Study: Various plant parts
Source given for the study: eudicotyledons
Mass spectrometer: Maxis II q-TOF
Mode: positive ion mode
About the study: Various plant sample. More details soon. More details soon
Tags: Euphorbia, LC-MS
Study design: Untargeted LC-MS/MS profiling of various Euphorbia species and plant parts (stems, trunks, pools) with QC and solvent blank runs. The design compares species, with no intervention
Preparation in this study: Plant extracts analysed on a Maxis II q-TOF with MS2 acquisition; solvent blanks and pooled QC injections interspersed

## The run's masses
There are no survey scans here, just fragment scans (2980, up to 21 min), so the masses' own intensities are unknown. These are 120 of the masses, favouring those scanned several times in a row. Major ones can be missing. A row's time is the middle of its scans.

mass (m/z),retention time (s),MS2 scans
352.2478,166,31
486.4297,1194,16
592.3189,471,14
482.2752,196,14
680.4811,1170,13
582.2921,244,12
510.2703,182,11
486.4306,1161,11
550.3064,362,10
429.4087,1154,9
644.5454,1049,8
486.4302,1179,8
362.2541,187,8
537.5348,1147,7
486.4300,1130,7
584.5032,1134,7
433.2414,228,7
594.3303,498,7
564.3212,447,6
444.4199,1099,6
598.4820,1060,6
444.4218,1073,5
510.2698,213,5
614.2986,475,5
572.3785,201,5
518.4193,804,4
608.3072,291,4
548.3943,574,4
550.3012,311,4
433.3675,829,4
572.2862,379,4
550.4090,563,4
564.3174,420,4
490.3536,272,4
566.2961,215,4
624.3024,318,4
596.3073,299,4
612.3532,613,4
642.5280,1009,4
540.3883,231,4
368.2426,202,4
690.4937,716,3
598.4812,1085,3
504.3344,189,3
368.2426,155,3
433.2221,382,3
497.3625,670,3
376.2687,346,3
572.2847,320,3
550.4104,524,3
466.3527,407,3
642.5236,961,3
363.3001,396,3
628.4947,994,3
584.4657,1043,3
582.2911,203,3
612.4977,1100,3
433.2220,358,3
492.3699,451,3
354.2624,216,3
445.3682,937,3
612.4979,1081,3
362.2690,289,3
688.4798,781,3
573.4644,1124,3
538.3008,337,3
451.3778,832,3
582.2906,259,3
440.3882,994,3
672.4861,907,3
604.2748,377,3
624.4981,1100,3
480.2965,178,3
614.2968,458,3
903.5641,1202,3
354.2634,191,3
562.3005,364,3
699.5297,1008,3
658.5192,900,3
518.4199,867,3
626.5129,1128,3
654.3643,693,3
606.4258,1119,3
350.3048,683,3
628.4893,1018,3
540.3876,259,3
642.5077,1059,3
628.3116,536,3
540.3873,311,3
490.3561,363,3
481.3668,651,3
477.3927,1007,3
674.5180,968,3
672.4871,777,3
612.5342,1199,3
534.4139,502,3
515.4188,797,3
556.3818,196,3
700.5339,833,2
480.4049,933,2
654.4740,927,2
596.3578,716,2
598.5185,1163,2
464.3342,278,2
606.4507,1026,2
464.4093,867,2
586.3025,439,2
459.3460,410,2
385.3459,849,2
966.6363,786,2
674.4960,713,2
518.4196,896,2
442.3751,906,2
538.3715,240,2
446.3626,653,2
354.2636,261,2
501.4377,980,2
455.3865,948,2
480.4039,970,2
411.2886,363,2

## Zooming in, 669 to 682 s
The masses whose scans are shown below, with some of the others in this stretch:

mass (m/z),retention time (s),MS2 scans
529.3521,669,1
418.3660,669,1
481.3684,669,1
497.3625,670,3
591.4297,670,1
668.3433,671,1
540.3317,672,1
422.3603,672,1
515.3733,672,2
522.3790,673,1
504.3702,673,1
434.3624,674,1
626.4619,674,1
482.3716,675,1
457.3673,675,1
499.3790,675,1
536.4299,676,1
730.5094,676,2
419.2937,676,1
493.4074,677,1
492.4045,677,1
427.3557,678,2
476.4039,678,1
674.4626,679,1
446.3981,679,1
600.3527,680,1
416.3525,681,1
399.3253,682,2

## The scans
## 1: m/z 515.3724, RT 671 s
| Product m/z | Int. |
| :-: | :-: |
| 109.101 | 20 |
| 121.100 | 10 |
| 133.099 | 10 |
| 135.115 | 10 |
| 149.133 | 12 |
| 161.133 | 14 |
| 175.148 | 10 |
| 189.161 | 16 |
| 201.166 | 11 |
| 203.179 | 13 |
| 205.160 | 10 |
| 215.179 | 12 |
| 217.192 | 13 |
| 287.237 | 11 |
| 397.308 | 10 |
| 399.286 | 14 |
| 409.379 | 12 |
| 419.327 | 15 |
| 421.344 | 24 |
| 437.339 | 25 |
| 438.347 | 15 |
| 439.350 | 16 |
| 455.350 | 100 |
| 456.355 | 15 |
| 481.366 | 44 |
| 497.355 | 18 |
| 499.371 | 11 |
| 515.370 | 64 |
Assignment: The ion is C32H51O5+.
Fragment ions: m/z 109.101 C8H13+ | m/z 133.099 C10H13+ | m/z 175.148 C13H19+ | m/z 205.160 C14H21O+ | m/z 215.179 C16H23+ | m/z 217.192 C16H25+ | m/z 287.237 C20H31O+ | m/z 397.308 C27H41O2+ | m/z 399.286 C26H39O3+ | m/z 409.379 C30H49+ | m/z 419.327 C30H43O+ | m/z 421.344 C30H45O+ | m/z 437.339 C30H45O2+ | m/z 455.350 C30H47O3+ | m/z 515.370 C32H51O5+ precursor

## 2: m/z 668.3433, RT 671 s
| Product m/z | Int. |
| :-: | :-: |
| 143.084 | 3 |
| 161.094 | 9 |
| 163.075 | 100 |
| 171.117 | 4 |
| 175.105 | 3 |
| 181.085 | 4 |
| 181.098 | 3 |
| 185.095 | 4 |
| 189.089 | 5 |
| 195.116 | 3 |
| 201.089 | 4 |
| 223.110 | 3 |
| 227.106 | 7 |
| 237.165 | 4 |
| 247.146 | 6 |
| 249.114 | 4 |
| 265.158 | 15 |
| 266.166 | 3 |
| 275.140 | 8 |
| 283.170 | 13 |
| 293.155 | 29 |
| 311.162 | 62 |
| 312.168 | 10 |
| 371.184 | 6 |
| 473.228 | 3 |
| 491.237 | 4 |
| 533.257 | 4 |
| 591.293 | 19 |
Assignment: Tentative formulas, best first: C37H50NO10+, score 0.14. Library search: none.

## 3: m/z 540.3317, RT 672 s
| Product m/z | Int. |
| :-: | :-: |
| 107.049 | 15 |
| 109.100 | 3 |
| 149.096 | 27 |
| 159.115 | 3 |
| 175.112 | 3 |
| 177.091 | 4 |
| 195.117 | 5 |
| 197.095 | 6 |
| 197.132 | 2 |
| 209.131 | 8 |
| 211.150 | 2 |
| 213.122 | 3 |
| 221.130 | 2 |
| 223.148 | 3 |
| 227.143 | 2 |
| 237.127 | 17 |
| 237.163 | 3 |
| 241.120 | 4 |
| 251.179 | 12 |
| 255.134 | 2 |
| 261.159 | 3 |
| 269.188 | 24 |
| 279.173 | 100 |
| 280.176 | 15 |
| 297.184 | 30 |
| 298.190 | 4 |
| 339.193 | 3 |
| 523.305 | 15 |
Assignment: C32H46NO6+; most likely C32H42O6 as [M+NH4]+. No structure assigned. Likely class: Prenol lipids.
Fragment ions: m/z 107.049 C7H7O+ | m/z 149.096 C10H13O+ | m/z 195.117 C15H15+ | m/z 197.095 C14H13O+ | m/z 209.131 C16H17+ | m/z 237.127 C17H17O+ | m/z 251.179 C19H23+ | m/z 269.188 C19H25O+ | m/z 279.173 C20H23O+ | m/z 297.184 C20H25O2+ | m/z 523.305 C32H43O6+

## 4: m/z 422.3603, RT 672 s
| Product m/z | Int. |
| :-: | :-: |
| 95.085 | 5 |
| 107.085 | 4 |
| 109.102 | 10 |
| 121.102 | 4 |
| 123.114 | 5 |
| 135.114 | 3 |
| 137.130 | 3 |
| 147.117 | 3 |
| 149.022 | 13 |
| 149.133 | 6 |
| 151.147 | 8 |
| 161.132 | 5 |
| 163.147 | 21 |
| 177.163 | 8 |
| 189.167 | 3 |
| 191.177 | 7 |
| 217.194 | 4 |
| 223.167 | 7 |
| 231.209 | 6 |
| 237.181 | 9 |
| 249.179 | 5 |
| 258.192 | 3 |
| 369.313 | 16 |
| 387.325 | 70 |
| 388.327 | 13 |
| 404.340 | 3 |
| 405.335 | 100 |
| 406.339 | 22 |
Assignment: Ion formula probably C26H48NO3+.
Fragment ions: m/z 95.085 C7H11+ | m/z 107.085 C8H11+ | m/z 109.102 C8H13+ | m/z 151.147 C11H19+ | m/z 177.163 C13H21+ | m/z 223.167 C14H23O2+ | m/z 231.209 C17H27+ | m/z 369.313 C26H41O+ | m/z 387.325 C26H43O2+ | m/z 405.335 C26H45O3+
Candidates for C26H44O3 [M+NH4]+, with the chance of each: CC(C)CCCC(C)C1CCC2C3CCC(=O)C(C)(CCC(=O)O)C3CCC12C 0.29 | not listed 0.71

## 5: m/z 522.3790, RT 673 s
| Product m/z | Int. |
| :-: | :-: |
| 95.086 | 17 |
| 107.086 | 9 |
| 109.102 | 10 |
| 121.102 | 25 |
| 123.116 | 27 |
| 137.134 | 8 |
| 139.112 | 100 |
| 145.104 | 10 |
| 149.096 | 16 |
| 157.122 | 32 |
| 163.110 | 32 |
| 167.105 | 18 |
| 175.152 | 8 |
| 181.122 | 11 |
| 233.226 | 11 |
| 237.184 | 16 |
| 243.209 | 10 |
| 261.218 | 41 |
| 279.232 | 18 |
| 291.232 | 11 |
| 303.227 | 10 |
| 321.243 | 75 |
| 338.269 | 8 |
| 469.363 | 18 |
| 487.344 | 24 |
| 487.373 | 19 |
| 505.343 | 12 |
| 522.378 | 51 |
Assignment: Ion formula probably C30H52NO6+. This ion alone may not settle the call.
Fragment ions: m/z 95.086 C7H11+ | m/z 107.086 C8H11+ | m/z 109.102 C8H13+ | m/z 137.134 C10H17+ | m/z 139.112 C9H15O+ | m/z 149.096 C10H13O+ | m/z 157.122 C9H17O2+ | m/z 163.110 C11H15O+ | m/z 167.105 C10H15O2+ | m/z 181.122 C11H17O2+ | m/z 233.226 C17H29+ | m/z 237.184 C15H25O2+ | m/z 243.209 C18H27+ | m/z 261.218 C18H29O+ | m/z 279.232 C18H31O2+ | m/z 291.232 C19H31O2+ | m/z 321.243 C20H33O3+ | m/z 338.269 C20H36NO3+ | m/z 487.344 C30H47O5+ | m/z 522.378 C30H52NO6+ precursor

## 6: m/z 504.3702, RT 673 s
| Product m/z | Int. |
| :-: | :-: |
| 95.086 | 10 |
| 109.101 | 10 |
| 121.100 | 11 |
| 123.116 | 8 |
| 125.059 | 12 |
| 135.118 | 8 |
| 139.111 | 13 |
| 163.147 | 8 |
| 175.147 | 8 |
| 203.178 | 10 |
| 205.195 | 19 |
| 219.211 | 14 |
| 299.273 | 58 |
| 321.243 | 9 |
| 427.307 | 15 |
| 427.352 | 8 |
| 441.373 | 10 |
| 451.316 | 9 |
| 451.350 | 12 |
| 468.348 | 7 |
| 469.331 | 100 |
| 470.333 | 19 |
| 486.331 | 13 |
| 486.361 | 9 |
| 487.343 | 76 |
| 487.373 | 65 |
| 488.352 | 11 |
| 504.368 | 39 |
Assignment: Ion formula probably C30H50NO5+.
Fragment ions: m/z 95.086 C7H11+ | m/z 109.101 C8H13+ | m/z 125.059 C7H9O2+ | m/z 139.111 C9H15O+ | m/z 175.147 C13H19+ | m/z 205.195 C15H25+ | m/z 219.211 C16H27+ | m/z 299.273 C22H35+ | m/z 321.243 C20H33O3+ | m/z 427.352 C29H47O2+ | m/z 451.316 C30H43O3+ | m/z 468.348 C30H46NO3+ | m/z 469.331 C30H45O4+ | m/z 486.361 C30H48NO4+ | m/z 487.343 C30H47O5+ | m/z 504.368 C30H50NO5+ precursor

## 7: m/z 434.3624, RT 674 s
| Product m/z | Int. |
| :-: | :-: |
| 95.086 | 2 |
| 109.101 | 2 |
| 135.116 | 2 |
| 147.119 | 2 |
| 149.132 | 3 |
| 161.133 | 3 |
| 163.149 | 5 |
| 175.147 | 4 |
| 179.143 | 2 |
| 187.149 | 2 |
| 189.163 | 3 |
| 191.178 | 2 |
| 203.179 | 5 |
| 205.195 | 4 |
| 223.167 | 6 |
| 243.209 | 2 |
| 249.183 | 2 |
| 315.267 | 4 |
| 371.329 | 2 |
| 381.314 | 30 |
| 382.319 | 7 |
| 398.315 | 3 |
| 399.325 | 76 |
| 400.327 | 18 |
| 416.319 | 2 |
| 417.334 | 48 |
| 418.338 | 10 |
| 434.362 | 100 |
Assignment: The ion is C27H48NO3+.
Fragment ions: m/z 175.147 C13H19+ | m/z 205.195 C15H25+ | m/z 223.167 C14H23O2+ | m/z 315.267 C22H35O+ | m/z 381.314 C27H41O+ | m/z 399.325 C27H43O2+ | m/z 417.334 C27H45O3+ | m/z 434.362 C27H48NO3+ precursor

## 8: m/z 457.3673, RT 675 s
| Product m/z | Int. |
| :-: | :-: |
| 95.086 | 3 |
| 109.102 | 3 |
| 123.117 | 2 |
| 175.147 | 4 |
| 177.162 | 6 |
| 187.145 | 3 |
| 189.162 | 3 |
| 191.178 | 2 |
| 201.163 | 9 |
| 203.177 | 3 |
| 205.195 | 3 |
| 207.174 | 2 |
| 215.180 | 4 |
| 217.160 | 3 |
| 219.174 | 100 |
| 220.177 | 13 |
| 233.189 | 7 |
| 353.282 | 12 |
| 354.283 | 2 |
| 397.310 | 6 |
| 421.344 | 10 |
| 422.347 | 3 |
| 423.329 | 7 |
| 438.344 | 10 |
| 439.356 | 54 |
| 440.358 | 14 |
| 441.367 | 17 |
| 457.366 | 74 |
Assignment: C30H49O3+; most likely C30H48O3 as [M+H]+. No structure assigned.
Fragment ions: m/z 177.162 C13H21+ | m/z 201.163 C15H21+ | m/z 219.174 C15H23O+ | m/z 233.189 C16H25O+ | m/z 353.282 C25H37O+ | m/z 397.310 C27H41O2+ | m/z 421.344 C30H45O+ | m/z 423.329 C29H43O2+ | m/z 439.356 C30H47O2+ | m/z 457.366 C30H49O3+ precursor

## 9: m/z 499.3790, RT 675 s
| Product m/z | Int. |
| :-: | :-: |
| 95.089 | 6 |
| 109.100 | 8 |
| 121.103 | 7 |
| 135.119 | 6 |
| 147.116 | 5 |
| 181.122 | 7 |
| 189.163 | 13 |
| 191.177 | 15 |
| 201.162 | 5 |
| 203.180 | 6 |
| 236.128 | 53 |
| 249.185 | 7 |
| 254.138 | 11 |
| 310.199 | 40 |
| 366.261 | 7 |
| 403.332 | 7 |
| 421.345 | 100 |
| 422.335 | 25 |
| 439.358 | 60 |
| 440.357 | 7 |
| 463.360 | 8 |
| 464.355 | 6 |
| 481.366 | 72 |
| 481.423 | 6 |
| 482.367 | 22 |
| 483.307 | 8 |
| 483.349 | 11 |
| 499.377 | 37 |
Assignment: The ion is C32H51O4+. Likely class: Prenol lipids.
Fragment ions: m/z 109.100 C8H13+ | m/z 147.116 C11H15+ | m/z 181.122 C11H17O2+ | m/z 201.162 C15H21+ | m/z 249.185 C16H25O2+ | m/z 403.332 C30H43+ | m/z 421.345 C30H45O+ | m/z 439.358 C30H47O2+ | m/z 463.360 C32H47O2+ | m/z 481.366 C32H49O3+ | m/z 483.349 C31H47O4+ | m/z 499.377 C32H51O4+ precursor

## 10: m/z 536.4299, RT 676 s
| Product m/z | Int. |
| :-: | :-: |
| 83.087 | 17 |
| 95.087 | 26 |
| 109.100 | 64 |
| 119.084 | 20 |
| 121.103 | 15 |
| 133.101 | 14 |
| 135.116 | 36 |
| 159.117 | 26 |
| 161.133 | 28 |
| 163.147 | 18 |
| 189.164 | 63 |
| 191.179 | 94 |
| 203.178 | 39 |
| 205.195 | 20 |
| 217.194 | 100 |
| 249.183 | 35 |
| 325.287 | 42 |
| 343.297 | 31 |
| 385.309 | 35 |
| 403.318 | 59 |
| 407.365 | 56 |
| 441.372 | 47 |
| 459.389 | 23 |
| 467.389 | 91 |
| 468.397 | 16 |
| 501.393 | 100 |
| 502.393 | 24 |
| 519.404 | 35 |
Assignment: The ion is C32H58NO5+. Likely class: Prenol lipids.
Fragment ions: m/z 83.087 C6H11+ | m/z 95.087 C7H11+ | m/z 109.100 C8H13+ | m/z 119.084 C9H11+ | m/z 133.101 C10H13+ | m/z 159.117 C12H15+ | m/z 205.195 C15H25+ | m/z 217.194 C16H25+ | m/z 249.183 C16H25O2+ | m/z 343.297 C24H39O+ | m/z 403.318 C26H43O3+ | m/z 407.365 C30H47+ | m/z 441.372 C30H49O2+ | m/z 501.393 C32H53O4+ | m/z 519.404 C32H55O5+

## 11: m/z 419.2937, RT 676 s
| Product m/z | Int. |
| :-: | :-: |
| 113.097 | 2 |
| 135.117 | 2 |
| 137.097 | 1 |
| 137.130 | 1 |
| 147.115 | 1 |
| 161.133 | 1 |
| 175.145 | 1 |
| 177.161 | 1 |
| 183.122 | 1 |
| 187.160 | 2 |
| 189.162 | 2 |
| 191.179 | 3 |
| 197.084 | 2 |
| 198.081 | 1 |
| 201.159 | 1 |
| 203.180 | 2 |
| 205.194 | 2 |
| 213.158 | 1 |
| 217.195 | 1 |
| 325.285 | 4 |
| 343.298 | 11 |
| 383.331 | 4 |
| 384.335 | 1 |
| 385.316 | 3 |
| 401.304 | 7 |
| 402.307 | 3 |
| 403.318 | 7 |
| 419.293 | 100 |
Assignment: No confident formula. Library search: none.

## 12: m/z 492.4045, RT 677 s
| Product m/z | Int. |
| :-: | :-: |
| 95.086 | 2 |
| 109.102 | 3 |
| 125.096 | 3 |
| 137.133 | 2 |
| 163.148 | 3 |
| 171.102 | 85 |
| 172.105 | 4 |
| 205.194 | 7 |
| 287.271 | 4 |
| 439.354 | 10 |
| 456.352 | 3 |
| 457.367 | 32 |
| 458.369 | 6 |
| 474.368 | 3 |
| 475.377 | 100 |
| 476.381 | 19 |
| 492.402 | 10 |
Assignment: The ion is C30H54NO4+.
Fragment ions: m/z 171.102 C9H15O3+ | m/z 205.194 C15H25+ | m/z 287.271 C21H35+ | m/z 439.354 C30H47O2+ | m/z 457.367 C30H49O3+ | m/z 475.377 C30H51O4+ | m/z 492.402 C30H54NO4+ precursor

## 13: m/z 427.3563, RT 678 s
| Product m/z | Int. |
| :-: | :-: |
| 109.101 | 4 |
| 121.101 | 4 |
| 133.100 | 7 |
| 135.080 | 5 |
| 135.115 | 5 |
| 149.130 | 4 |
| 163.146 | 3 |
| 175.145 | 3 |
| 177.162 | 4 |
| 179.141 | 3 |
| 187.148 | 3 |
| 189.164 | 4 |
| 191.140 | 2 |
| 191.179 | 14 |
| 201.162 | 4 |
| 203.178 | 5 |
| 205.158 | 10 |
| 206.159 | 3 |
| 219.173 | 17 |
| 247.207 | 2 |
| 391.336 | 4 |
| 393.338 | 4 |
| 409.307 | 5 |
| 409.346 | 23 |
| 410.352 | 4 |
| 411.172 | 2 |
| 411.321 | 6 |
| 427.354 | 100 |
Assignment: C29H47O2+; most likely C29H46O2 as [M+H]+. No structure assigned. Likely class: Prenol lipids.
Fragment ions: m/z 109.101 C8H13+ | m/z 133.100 C10H13+ | m/z 135.080 C9H11O+ | m/z 177.162 C13H21+ | m/z 179.141 C12H19O+ | m/z 187.148 C14H19+ | m/z 201.162 C15H21+ | m/z 205.158 C14H21O+ | m/z 219.173 C15H23O+ | m/z 247.207 C17H27O+ | m/z 391.336 C29H43+ | m/z 409.346 C29H45O+ | m/z 411.321 C28H43O2+ | m/z 427.354 C29H47O2+ precursor

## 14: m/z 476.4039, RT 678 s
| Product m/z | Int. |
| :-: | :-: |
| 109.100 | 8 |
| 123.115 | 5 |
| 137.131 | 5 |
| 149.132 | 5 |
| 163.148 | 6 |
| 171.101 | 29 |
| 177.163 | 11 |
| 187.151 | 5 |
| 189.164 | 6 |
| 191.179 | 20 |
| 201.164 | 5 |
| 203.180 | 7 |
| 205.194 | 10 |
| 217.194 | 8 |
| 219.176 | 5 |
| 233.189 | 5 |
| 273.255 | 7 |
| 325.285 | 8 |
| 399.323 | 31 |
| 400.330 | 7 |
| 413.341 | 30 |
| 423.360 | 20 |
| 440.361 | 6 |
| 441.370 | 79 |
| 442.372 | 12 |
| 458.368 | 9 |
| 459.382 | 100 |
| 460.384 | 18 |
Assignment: C30H54NO3+; most likely C30H50O3 as [M+NH4]+. No structure assigned.
Fragment ions: m/z 109.100 C8H13+ | m/z 137.131 C10H17+ | m/z 171.101 C9H15O3+ | m/z 177.163 C13H21+ | m/z 201.164 C15H21+ | m/z 205.194 C15H25+ | m/z 217.194 C16H25+ | m/z 219.176 C15H23O+ | m/z 233.189 C16H25O+ | m/z 273.255 C20H33+ | m/z 399.323 C27H43O2+ | m/z 413.341 C28H45O2+ | m/z 423.360 C30H47O+ | m/z 441.370 C30H49O2+ | m/z 459.382 C30H51O3+

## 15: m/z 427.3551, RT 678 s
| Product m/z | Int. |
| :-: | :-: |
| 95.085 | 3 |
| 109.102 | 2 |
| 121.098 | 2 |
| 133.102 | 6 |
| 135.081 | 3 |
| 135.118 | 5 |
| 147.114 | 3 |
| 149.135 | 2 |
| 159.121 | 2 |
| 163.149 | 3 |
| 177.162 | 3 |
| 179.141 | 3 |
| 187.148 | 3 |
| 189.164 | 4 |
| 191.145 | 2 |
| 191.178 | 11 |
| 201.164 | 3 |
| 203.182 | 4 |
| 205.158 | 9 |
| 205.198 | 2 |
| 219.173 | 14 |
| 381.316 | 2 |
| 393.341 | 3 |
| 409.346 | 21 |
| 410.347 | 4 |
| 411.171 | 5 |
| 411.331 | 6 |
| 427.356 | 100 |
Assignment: C29H47O2+; most likely C29H46O2 as [M+H]+. No structure assigned. Likely class: Prenol lipids.
Fragment ions: m/z 95.085 C7H11+ | m/z 109.102 C8H13+ | m/z 133.102 C10H13+ | m/z 135.081 C9H11O+ | m/z 177.162 C13H21+ | m/z 179.141 C12H19O+ | m/z 187.148 C14H19+ | m/z 201.164 C15H21+ | m/z 205.158 C14H21O+ | m/z 219.173 C15H23O+ | m/z 381.316 C27H41O+ | m/z 409.346 C29H45O+ | m/z 427.356 C29H47O2+ precursor

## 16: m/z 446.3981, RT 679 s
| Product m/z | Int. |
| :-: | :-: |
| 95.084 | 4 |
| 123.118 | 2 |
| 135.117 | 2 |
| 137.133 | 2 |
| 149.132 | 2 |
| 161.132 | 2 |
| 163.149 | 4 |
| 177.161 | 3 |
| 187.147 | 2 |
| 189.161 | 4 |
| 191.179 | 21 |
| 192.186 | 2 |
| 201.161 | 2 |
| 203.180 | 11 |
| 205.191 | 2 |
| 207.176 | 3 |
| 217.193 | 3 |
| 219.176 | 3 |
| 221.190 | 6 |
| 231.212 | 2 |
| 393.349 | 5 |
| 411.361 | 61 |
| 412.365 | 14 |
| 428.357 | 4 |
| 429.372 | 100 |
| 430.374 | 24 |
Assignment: The ion is C29H52NO2+.
Fragment ions: m/z 221.190 C15H25O+ | m/z 393.349 C29H45+ | m/z 411.361 C29H47O+ | m/z 429.372 C29H49O2+

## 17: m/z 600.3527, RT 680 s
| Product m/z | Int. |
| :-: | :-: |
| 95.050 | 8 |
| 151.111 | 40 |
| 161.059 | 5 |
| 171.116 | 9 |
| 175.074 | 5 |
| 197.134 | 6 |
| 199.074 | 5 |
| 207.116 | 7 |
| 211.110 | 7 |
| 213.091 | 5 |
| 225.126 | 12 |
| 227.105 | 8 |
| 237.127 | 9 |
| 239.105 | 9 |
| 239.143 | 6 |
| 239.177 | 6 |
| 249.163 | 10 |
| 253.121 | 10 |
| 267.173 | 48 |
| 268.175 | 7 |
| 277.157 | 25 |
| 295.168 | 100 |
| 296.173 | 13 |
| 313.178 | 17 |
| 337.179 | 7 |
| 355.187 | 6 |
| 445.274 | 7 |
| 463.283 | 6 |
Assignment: C34H50NO8+; most likely C34H46O8 as [M+NH4]+. No structure assigned. Likely class: Prenol lipids.
Fragment ions: m/z 95.050 C6H7O+ | m/z 151.111 C10H15O+ | m/z 161.059 C10H9O2+ | m/z 171.116 C13H15+ | m/z 175.074 C11H11O2+ | m/z 197.134 C15H17+ | m/z 199.074 C13H11O2+ | m/z 207.116 C16H15+ | m/z 211.110 C15H15O+ | m/z 213.091 C14H13O2+ | m/z 225.126 C16H17O+ | m/z 227.105 C15H15O2+ | m/z 237.127 C17H17O+ | m/z 239.105 C16H15O2+ | m/z 239.143 C17H19O+ | m/z 239.177 C18H23+ | m/z 249.163 C19H21+ | m/z 253.121 C17H17O2+ | m/z 267.173 C19H23O+ | m/z 277.157 C20H21O+ | m/z 295.168 C20H23O2+ | m/z 313.178 C20H25O3+ | m/z 337.179 C22H25O3+ | m/z 355.187 C22H27O4+ | m/z 445.274 C23H41O8+ | m/z 463.283 C30H39O4+

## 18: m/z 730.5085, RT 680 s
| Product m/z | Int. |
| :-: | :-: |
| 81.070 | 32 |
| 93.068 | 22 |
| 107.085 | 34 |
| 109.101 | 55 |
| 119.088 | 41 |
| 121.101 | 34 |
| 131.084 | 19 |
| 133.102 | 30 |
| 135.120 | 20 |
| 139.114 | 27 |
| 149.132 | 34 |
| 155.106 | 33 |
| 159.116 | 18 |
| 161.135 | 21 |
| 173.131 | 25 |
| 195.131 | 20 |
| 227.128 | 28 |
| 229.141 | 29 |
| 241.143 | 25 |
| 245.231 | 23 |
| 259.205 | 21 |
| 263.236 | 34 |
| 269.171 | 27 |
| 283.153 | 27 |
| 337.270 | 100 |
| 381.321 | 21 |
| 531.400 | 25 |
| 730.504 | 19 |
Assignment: Low-mass fragments fit 81.070 C6H9+. No confident formula. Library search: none.

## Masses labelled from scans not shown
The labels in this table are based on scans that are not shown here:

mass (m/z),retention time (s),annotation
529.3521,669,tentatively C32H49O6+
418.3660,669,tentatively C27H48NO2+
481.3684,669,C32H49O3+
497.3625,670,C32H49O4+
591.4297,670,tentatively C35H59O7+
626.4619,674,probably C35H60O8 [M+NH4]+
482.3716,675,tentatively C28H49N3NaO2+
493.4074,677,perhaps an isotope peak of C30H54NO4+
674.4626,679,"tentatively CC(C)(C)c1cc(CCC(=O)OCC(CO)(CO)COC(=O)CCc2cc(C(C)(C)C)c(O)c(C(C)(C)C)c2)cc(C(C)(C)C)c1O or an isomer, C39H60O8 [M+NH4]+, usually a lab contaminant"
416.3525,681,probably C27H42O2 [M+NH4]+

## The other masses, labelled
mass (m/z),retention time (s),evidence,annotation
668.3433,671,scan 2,unlabelled
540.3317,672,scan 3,probably C32H42O6 [M+NH4]+
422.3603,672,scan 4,tentatively C26H48NO3+
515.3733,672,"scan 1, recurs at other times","C32H51O5+ (perhaps background, or a peak's tail)"
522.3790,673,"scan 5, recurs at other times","tentatively C30H52NO6+ (perhaps background, or a peak's tail)"
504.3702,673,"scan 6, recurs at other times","tentatively C30H50NO5+ (perhaps background, or a peak's tail)"
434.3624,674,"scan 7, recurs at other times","C27H48NO3+ (perhaps background, or a peak's tail)"
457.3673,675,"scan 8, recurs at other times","probably C30H48O3 [M+H]+ (perhaps background, or a peak's tail)"
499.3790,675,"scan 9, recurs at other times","C32H51O4+ (perhaps background, or a peak's tail)"
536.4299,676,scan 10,C32H58NO5+
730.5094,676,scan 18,unlabelled
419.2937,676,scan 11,unlabelled
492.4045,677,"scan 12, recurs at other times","C30H54NO4+ (perhaps background, or a peak's tail)"
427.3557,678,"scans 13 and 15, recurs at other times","probably C29H46O2 [M+H]+ (perhaps background, or a peak's tail)"
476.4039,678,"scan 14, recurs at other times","probably C30H50O3 [M+NH4]+ (perhaps background, or a peak's tail)"
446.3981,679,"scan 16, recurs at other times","C29H52NO2+ (perhaps background, or a peak's tail)"
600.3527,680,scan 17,probably C34H46O8 [M+NH4]+
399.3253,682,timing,probably [M+H]+ of the molecule that gives 416.3525 (C27H42O2)

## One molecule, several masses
- At 681 s, 2 masses probably come from one molecule, C27H42O2: 416.3525 [M+NH4]+ and 399.3253 [M+H]+.